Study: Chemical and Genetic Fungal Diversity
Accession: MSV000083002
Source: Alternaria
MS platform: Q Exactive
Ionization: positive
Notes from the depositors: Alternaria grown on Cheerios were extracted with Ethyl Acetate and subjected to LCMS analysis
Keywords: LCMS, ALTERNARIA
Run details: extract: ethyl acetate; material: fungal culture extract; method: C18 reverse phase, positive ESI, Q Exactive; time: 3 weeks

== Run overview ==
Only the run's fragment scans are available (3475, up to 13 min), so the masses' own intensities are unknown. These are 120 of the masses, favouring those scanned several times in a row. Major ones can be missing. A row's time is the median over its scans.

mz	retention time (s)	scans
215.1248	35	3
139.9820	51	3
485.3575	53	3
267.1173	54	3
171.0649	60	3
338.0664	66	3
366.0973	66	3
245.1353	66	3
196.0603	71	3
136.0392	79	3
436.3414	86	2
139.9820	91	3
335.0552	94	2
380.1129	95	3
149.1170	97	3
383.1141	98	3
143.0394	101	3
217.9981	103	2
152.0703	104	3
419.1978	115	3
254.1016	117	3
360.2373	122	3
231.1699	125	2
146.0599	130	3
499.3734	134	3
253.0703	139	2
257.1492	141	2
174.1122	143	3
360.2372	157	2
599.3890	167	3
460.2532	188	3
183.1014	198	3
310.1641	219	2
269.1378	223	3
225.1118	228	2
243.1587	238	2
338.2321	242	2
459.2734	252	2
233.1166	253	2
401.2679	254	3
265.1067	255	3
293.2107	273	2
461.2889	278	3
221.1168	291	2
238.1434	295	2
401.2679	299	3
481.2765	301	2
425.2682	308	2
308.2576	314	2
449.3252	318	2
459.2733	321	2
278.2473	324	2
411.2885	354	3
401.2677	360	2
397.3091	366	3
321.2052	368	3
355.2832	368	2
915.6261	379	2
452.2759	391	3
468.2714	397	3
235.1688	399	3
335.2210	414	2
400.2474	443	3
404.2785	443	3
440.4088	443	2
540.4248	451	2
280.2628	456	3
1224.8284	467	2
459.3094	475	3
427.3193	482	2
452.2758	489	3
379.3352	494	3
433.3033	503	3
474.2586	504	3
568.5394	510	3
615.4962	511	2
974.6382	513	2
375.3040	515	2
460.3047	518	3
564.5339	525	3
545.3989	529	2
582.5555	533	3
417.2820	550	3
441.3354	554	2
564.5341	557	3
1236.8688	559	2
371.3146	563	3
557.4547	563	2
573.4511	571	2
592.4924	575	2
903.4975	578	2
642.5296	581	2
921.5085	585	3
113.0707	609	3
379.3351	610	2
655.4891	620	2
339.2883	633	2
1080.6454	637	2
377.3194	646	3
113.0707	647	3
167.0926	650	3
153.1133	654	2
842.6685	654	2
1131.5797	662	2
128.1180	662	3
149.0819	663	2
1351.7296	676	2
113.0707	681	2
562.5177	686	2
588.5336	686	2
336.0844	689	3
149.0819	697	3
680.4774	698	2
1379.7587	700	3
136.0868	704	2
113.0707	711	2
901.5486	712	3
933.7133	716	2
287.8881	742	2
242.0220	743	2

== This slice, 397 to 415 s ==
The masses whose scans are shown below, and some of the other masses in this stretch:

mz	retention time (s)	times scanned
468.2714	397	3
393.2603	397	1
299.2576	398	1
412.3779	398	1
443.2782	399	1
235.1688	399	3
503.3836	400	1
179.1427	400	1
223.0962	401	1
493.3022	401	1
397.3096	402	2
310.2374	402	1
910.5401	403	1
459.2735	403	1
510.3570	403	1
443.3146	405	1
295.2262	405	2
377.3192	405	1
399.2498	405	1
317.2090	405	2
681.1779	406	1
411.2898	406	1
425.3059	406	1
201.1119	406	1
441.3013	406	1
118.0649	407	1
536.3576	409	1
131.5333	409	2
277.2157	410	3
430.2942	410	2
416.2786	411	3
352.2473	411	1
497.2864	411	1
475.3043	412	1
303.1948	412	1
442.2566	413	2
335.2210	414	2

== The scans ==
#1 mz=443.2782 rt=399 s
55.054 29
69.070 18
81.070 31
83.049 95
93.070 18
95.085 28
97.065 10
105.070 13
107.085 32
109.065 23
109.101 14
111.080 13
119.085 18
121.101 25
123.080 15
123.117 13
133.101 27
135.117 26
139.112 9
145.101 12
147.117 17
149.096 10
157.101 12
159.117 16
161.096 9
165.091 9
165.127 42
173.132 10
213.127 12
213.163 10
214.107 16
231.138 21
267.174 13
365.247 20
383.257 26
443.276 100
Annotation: Ion formula C27H39O5+; adduct and structure open. Confidence 1.00.
Peak formulas, by exact mass:
55.054 C4H7+
69.070 C5H9+
81.070 C6H9+
83.049 C5H7O+
93.070 C7H9+
95.085 C7H11+
97.065 C6H9O+
105.070 C8H9+
107.085 C8H11+
109.065 C7H9O+
109.101 C8H13+
111.080 C7H11O+
119.085 C9H11+
123.080 C8H11O+
123.117 C9H15+
133.101 C10H13+
135.117 C10H15+
139.112 C9H15O+
145.101 C11H13+
147.117 C11H15+
149.096 C10H13O+
157.101 C12H13+
159.117 C12H15+
161.096 C11H13O+
165.091 C10H13O2+
165.127 C11H17O+
173.132 C13H17+
213.127 C15H17O+
213.163 C16H21+
231.138 C15H19O2+
267.174 C19H23O+
365.247 C25H33O2+ (loss of C2H6O3)
383.257 C25H35O3+ (loss of C2H4O2)
443.276 C27H39O5+ precursor

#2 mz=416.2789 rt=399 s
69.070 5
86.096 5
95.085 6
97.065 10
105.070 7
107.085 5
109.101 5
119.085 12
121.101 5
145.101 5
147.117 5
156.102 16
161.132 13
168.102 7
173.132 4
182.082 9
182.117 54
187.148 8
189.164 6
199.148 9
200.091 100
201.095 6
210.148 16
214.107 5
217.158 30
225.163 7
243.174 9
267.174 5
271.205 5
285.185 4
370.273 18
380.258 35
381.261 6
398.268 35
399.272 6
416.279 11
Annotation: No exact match. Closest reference: a known compound, CCC(C)c1c(O)c(C(=O)C2C3C(C)CC(C)CC3C=CC2C2(C)OC2C)c(O)n1C ([M+H]+ 430.2952), shifted by -14.0157 (-CH2). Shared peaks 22, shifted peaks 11. That gives C25H37NO4 ([M+H]+). Suggests one CH2 fewer (demethylated form or lower homolog). Treat the relationship as a lead only.
Peak formulas, by exact mass:
69.070 C5H9+
86.096 C5H12N+
95.085 C7H11+
97.065 C6H9O+
105.070 C8H9+
107.085 C8H11+
109.101 C8H13+
119.085 C9H11+
145.101 C11H13+
147.117 C11H15+
156.102 C8H14NO2+
161.132 C12H17+
168.102 C9H14NO2+
182.082 C9H12NO3+
182.117 C10H16NO2+
187.148 C14H19+
199.148 C15H19+
200.091 C9H14NO4+
210.148 C12H20NO2+
214.107 C10H16NO4+
217.158 C15H21O+
225.163 C17H21+
243.174 C17H23O+
285.185 C19H25O2+
370.273 C24H36NO2+ (loss of CH2O2)
380.258 C25H34NO2+ (loss of 2 H2O)
398.268 C25H36NO3+ (loss of H2O)
416.279 C25H38NO4+ precursor

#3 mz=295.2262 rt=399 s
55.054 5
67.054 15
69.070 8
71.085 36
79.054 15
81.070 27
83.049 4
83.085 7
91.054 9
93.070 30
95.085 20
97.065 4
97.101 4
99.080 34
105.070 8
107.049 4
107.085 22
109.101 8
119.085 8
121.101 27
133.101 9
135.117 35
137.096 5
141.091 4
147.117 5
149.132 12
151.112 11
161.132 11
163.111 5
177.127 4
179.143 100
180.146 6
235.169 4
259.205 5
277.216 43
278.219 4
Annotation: Lipid FA 18:3;O (C18H30O3, [M+H]+), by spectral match. Only the carbons, unsaturation and extra oxygens of the chain are known. Compound class: fatty acid.
Peak formulas, by exact mass:
55.054 C4H7+
67.054 C5H7+
69.070 C5H9+
71.085 C5H11+
79.054 C6H7+
81.070 C6H9+
83.049 C5H7O+
83.085 C6H11+
91.054 C7H7+
93.070 C7H9+
95.085 C7H11+
97.065 C6H9O+
97.101 C7H13+
99.080 C6H11O+
105.070 C8H9+
107.049 C7H7O+
107.085 C8H11+
109.101 C8H13+
119.085 C9H11+
133.101 C10H13+
135.117 C10H15+
137.096 C9H13O+
141.091 C8H13O2+
147.117 C11H15+
149.132 C11H17+
151.112 C10H15O+
161.132 C12H17+
163.111 C11H15O+
177.127 C12H17O+
179.143 C12H19O+
235.169 C15H23O2+ (loss of C3H8O)
277.216 C18H29O2+ (loss of H2O)

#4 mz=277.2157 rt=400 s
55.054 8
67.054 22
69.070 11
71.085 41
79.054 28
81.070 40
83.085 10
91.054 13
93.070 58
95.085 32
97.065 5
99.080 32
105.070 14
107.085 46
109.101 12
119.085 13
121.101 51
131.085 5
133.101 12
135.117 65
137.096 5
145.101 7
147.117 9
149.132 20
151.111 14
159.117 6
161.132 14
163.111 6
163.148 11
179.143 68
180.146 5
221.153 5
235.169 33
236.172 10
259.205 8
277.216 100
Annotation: Ion formula C18H29O2+; adduct and structure open. Possibly formed in the source. Confidence 1.00.
Peak formulas, by exact mass:
55.054 C4H7+
67.054 C5H7+
69.070 C5H9+
71.085 C5H11+
79.054 C6H7+
81.070 C6H9+
83.085 C6H11+
91.054 C7H7+
93.070 C7H9+
95.085 C7H11+
97.065 C6H9O+
99.080 C6H11O+
105.070 C8H9+
107.085 C8H11+
109.101 C8H13+
119.085 C9H11+
131.085 C10H11+
133.101 C10H13+
135.117 C10H15+
137.096 C9H13O+
145.101 C11H13+
147.117 C11H15+
149.132 C11H17+
151.111 C10H15O+
159.117 C12H15+
161.132 C12H17+
163.111 C11H15O+
163.148 C12H19+
179.143 C12H19O+ (loss of C6H10O)
221.153 C14H21O2+ (loss of C4H8)
235.169 C15H23O2+ (loss of C3H6)
259.205 C18H27O+ (loss of H2O)
277.216 C18H29O2+ precursor

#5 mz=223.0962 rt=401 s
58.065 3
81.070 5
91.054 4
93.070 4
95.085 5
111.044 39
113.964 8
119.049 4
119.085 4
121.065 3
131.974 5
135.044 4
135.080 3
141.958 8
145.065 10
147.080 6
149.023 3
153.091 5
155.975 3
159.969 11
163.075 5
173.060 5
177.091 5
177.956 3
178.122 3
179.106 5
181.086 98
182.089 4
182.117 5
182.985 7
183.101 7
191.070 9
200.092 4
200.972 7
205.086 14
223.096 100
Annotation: Ion C12H15O4+, likely [M+H]+ of C12H14O4; structure open. Confidence 0.89.
Peak formulas, by exact mass:
81.070 C6H9+
95.085 C7H11+
111.044 C6H7O2+
119.049 C8H7O+
135.044 C8H7O2+ (loss of C4H8O2)
145.065 C10H9O+ (loss of C2H6O3)
147.080 C10H11O+ (loss of C2H4O3)
153.091 C9H13O2+ (loss of C3H2O2)
163.075 C10H11O2+ (loss of C2H4O2)
173.060 C11H9O2+
177.091 C11H13O2+ (loss of CH2O2)
179.106 C11H15O2+ (loss of CO2)
181.086 C10H13O3+ (loss of C2H2O)
191.070 C11H11O3+ (loss of CH4O)
205.086 C12H13O3+ (loss of H2O)
223.096 C12H15O4+ precursor

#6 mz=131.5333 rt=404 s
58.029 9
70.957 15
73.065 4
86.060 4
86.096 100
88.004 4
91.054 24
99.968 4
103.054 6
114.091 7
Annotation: No confident match or formula.

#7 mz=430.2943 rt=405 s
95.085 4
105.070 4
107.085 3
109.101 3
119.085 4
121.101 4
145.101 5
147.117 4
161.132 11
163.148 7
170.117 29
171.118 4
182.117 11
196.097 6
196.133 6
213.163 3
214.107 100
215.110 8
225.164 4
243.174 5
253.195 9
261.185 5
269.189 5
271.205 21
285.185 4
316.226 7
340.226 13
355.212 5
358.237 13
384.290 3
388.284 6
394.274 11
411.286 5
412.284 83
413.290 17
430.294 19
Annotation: Level 2: C26H39NO4 | [M+H]+ | CCC(C)c1c(O)c(C(=O)C2C3C(C)CC(C)CC3C=CC2C2(C)OC2C)c(O)n1C Isomers are not excluded.
Peak formulas, by exact mass:
95.085 C7H11+
105.070 C8H9+
107.085 C8H11+
109.101 C8H13+
119.085 C9H11+
145.101 C11H13+
147.117 C11H15+
161.132 C12H17+
163.148 C12H19+
170.117 C9H16NO2+ from *c1c(O)c(C(C)CC)n(C)c1O
182.117 C10H16NO2+
196.097 C10H14NO3+ from *C(=O)c1c(O)c(C(C)CC)n(C)c1O
196.133 C11H18NO2+
213.163 C16H21+
214.107 C10H16NO4+
225.164 C17H21+
243.174 C17H23O+
261.185 C17H25O2+ from *C(=O)C1C2C(C)CC(C)CC2C=CC1C1(C)OC1C
285.185 C19H25O2+
316.226 C20H30NO2+
340.226 C22H30NO2+ (loss of C4H10O2)
358.237 C22H32NO3+ from *C1C=CC2CC(C)CC(C)C2C1C(=O)c1c(O)c(C(C)CC)n(C)c1O
384.290 C25H38NO2+ (loss of CH2O2)
388.284 C24H38NO3+ (loss of C2H2O)
394.274 C26H36NO2+ (loss of 2 H2O)
412.284 C26H38NO3+ (loss of H2O)
430.294 C26H40NO4+ precursor

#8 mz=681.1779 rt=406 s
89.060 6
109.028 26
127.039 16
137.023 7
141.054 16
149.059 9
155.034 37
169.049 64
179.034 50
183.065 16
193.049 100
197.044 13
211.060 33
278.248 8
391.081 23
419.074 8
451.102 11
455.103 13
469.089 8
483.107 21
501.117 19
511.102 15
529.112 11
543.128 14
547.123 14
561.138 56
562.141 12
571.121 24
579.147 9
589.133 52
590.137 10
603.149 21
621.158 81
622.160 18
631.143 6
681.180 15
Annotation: Ion C34H33O15+, likely [M+H]+ of C34H32O15; structure open. Confidence 0.93. Class: Benzopyrans.
Peak formulas, by exact mass:
89.060 C4H9O2+
109.028 C6H5O2+
127.039 C6H7O3+
137.023 C7H5O3+
141.054 C7H9O3+
149.059 C9H9O2+
155.034 C7H7O4+
169.049 C8H9O4+
179.034 C9H7O4+
183.065 C9H11O4+
193.049 C10H9O4+
197.044 C9H9O5+
211.060 C10H11O5+
391.081 C22H15O7+
451.102 C24H19O9+
455.103 C16H23O15+
469.089 C27H17O8+
483.107 C28H19O8+
501.117 C28H21O9+
529.112 C29H21O10+
543.128 C30H23O10+
547.123 C29H23O11+
561.138 C30H25O11+
571.121 C31H23O11+
579.147 C30H27O12+
589.133 C31H25O12+ (loss of C3H8O3)
603.149 C32H27O12+ (loss of C2H6O3)
621.158 C32H29O13+ (loss of C2H4O2)
631.143 C33H27O13+
681.180 C34H33O15+ precursor
Structure candidates for C34H32O15 [M+H]+, most likely first:
20% COC(=O)C12Oc3c(c(O)cc(C)c3-c3ccc4c(c3O)C(=O)C3C(=O)CC(C)C(O)C3(C(=O)OC)O4)C(=O)C1C(=O)CCC2OC(C)=O
11% COC(=O)C12Oc3cc(C)c(-c4ccc(O)c5c4OC4(C(=O)OC)C(C(=O)CC(C)C4OC(C)=O)C5=O)c(O)c3C(=O)C1C(=O)CCC2O
69% other

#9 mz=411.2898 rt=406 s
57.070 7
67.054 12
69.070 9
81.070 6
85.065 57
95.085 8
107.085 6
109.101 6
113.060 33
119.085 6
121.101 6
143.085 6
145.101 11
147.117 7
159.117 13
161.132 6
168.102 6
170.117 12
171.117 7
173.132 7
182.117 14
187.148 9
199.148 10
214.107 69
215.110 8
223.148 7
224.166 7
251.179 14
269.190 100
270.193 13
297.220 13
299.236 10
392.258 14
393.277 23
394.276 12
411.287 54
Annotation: Ion formula C27H39O3+; adduct and structure open. Confidence 1.00. Class: Steroids and steroid derivatives.
Peak formulas, by exact mass:
57.070 C4H9+
67.054 C5H7+
69.070 C5H9+
81.070 C6H9+
85.065 C5H9O+
95.085 C7H11+
107.085 C8H11+
109.101 C8H13+
113.060 C6H9O2+
119.085 C9H11+
143.085 C11H11+
145.101 C11H13+
147.117 C11H15+
159.117 C12H15+
161.132 C12H17+
171.117 C13H15+
173.132 C13H17+
187.148 C14H19+
199.148 C15H19+
223.148 C17H19+
251.179 C19H23+
269.190 C19H25O+
297.220 C21H29O+
299.236 C21H31O+
411.287 C27H39O3+ precursor

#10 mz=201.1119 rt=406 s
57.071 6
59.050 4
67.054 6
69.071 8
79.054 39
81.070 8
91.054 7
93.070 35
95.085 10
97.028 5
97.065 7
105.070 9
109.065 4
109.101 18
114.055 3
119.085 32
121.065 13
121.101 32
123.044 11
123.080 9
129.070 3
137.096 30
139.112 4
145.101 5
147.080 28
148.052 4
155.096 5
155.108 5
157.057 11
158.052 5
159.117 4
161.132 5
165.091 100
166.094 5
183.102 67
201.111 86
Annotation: Ion formula C10H17O4+; adduct and structure open. Confidence 1.00.
Peak formulas, by exact mass:
57.071 C4H9+
59.050 C3H7O+
67.054 C5H7+
69.071 C5H9+
79.054 C6H7+
81.070 C6H9+
91.054 C7H7+
93.070 C7H9+
95.085 C7H11+
97.028 C5H5O2+
97.065 C6H9O+
105.070 C8H9+
109.065 C7H9O+ (loss of C3H8O3)
109.101 C8H13+ (loss of C2H4O4)
119.085 C9H11+
121.065 C8H9O+
123.044 C7H7O2+
123.080 C8H11O+ (loss of C2H6O3)
137.096 C9H13O+ (loss of CH2O2 + H2O)
147.080 C10H11O+ (loss of 3 H2O)
165.091 C10H13O2+ (loss of 2 H2O)
183.102 C10H15O3+ (loss of H2O)
201.111 C10H17O4+ precursor

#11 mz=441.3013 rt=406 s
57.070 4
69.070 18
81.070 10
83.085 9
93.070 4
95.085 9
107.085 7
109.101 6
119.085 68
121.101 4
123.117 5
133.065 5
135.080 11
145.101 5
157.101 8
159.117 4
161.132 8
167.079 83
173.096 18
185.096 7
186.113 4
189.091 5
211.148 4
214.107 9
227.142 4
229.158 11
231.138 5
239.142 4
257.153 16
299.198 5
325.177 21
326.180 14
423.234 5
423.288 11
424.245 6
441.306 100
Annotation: Low-mass fragments fit 161.132 C12H17+, 159.117 C12H15+, 157.101 C12H13+, 145.101 C11H13+, 135.080 C9H11O+, 123.117 C9H15+, 119.085 C9H11+, 109.101 C8H13+, 107.085 C8H11+, 95.085 C7H11+, 83.085 C6H11+, 81.070 C6H9+, 69.070 C5H9+, 57.070 C4H9+.

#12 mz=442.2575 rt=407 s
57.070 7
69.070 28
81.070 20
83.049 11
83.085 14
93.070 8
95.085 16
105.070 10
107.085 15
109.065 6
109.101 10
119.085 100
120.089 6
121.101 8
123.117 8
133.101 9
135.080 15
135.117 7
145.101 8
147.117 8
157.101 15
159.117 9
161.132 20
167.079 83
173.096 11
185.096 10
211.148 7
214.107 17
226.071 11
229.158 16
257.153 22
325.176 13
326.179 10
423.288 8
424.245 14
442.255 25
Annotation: Ion formula C26H36NO5+; adduct and structure open. Confidence 0.96.
Peak formulas, by exact mass:
57.070 C4H9+
69.070 C5H9+
81.070 C6H9+
83.049 C5H7O+
83.085 C6H11+
93.070 C7H9+
95.085 C7H11+
105.070 C8H9+
107.085 C8H11+
109.065 C7H9O+
109.101 C8H13+
119.085 C9H11+
123.117 C9H15+
133.101 C10H13+
135.080 C9H11O+
135.117 C10H15+
145.101 C11H13+
147.117 C11H15+
157.101 C12H13+
159.117 C12H15+
161.132 C12H17+
173.096 C12H13O+
185.096 C13H13O+
211.148 C16H19+
214.107 C10H16NO4+
226.071 C10H12NO5+
229.158 C16H21O+
257.153 C17H21O2+
442.255 C26H36NO5+ precursor

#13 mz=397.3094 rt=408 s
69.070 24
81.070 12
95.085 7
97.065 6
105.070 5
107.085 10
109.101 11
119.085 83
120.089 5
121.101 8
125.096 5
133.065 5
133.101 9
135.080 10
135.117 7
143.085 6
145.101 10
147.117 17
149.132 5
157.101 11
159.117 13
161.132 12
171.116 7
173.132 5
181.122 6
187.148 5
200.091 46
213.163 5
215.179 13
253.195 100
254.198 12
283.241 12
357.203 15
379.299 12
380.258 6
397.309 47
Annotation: Ion formula C27H41O2+; adduct and structure open. Confidence 1.00.
Peak formulas, by exact mass:
69.070 C5H9+
81.070 C6H9+
95.085 C7H11+
97.065 C6H9O+
105.070 C8H9+
107.085 C8H11+
109.101 C8H13+
119.085 C9H11+
125.096 C8H13O+
133.065 C9H9O+
133.101 C10H13+
135.080 C9H11O+
135.117 C10H15+
143.085 C11H11+
145.101 C11H13+
147.117 C11H15+
149.132 C11H17+
157.101 C12H13+
159.117 C12H15+
161.132 C12H17+
171.116 C13H15+
173.132 C13H17+
181.122 C11H17O2+
187.148 C14H19+
213.163 C16H21+
215.179 C16H23+
253.195 C19H25+
283.241 C21H31+
379.299 C27H39O+ (loss of H2O)
397.309 C27H41O2+ precursor

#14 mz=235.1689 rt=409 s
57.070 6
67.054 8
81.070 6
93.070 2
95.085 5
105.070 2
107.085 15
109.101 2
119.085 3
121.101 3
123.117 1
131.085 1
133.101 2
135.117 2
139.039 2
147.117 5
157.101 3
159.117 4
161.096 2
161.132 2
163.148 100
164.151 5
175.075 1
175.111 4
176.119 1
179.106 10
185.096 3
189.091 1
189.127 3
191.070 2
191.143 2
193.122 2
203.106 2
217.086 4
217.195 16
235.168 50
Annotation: Ion C15H23O2+, likely [M+H]+ of C15H22O2; structure open. Confidence 0.75.
Peak formulas, by exact mass:
57.070 C4H9+
67.054 C5H7+
81.070 C6H9+
95.085 C7H11+
107.085 C8H11+
147.117 C11H15+ (loss of C4H8O2)
163.148 C12H19+ (loss of C3H4O2)
175.111 C12H15O+ (loss of C3H8O)
179.106 C11H15O2+ (loss of C4H8)
235.168 C15H23O2+ precursor
Structure candidates for C15H22O2 [M+H]+, most likely first:
21% ethenyl 3,5-dimethyladamantane-1-carboxylate, C=COC(=O)C12CC3CC(C)(CC(C)(C3)C1)C2
4% (3,5-dimethyl-1-adamantyl) prop-2-enoate, C=CC(=O)OC12CC3CC(C)(CC(C)(C3)C1)C2
75% other

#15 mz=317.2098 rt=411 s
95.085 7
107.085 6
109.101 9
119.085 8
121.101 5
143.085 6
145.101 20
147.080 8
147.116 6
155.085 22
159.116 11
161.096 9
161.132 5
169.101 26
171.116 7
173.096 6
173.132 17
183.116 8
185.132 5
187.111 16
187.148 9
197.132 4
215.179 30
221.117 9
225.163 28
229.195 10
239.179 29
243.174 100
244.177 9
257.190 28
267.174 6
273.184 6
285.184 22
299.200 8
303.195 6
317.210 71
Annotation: Elutes with scan 3, and together they fit one molecule, C18H30O3, as [M+H]+ there and [M+Na]+ here. From this scan alone: Ion formula probably C20H29O3+. A better scan would help confirm this. Confidence 0.76.
Peak formulas, by exact mass:
95.085 C7H11+
107.085 C8H11+
109.101 C8H13+
119.085 C9H11+
143.085 C11H11+
145.101 C11H13+
147.080 C10H11O+
147.116 C11H15+
155.085 C12H11+
159.116 C12H15+
161.096 C11H13O+
161.132 C12H17+
169.101 C13H13+
171.116 C13H15+
173.096 C12H13O+
173.132 C13H17+
183.116 C14H15+
185.132 C14H17+
187.111 C13H15O+
187.148 C14H19+
197.132 C15H17+
215.179 C16H23+
221.117 C13H17O3+ (loss of C7H12)
225.163 C17H21+ (loss of C3H8O3)
229.195 C17H25+ (loss of C3H4O3)
239.179 C18H23+ (loss of C2H6O3)
243.174 C17H23O+ (loss of C3H6O2)
257.190 C18H25O+ (loss of C2H4O2)
267.174 C19H23O+
273.184 C18H25O2+ (loss of C2H4O)
285.184 C19H25O2+ (loss of CH4O)
299.200 C20H27O2+ (loss of H2O)
303.195 C19H27O3+ (loss of CH2)
317.210 C20H29O3+ precursor

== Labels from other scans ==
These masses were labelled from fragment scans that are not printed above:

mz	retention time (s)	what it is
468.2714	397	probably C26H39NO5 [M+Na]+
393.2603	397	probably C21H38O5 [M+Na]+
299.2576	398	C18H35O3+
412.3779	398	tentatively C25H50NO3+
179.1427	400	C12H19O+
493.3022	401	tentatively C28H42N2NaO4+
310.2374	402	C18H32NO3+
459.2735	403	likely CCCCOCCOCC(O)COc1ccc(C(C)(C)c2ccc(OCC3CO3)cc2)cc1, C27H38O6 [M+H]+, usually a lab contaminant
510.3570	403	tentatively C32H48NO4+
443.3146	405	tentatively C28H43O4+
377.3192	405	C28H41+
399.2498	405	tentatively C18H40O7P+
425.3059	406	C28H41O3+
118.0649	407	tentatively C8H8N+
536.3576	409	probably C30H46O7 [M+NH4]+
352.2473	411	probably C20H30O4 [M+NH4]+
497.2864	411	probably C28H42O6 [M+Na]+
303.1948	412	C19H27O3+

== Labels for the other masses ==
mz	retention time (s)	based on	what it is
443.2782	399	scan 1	C27H39O5+
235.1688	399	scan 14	probably C15H22O2 [M+H]+
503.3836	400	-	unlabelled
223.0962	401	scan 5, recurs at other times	probably C12H14O4 [M+H]+ (perhaps background, or a peak's tail)
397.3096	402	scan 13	C27H41O2+
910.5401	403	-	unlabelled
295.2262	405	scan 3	putatively FA 18:3;O, C18H30O3 [M+H]+
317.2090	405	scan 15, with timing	tentatively C20H29O3+, though it may just be [M+Na]+ of the molecule that gives 295.2262 (putatively FA 18:3;O)
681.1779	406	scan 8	probably C34H32O15 [M+H]+
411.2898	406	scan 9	C27H39O3+
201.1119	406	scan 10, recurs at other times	C10H17O4+ (perhaps background, or a peak's tail)
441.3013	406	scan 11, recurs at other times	unlabelled (perhaps background, or a peak's tail)
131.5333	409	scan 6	unlabelled
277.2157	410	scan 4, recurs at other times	C18H29O2+ (perhaps background, or a peak's tail)
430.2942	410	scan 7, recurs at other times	putatively CCC(C)c1c(O)c(C(=O)C2C3C(C)CC(C)CC3C=CC2C2(C)OC2C)c(O)n1C, C26H39NO4 [M+H]+ (perhaps background, or a peak's tail)
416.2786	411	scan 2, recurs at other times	probably C25H37NO4 [M+H]+ (perhaps background, or a peak's tail)
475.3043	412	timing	probably [M+H]+ of the molecule that gives 497.2864 (C28H42O6)
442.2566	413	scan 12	C26H36NO5+
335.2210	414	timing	probably [M+H]+ of the molecule that gives 352.2473 (C20H30O4)

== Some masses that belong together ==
- At 411 s, 2 masses probably come from one molecule, C20H30O4: 352.2473 [M+NH4]+ and 335.2210 [M+H]+.
- At 411 s, 2 masses probably come from one molecule, C28H42O6: 497.2864 [M+Na]+ and 475.3043 [M+H]+.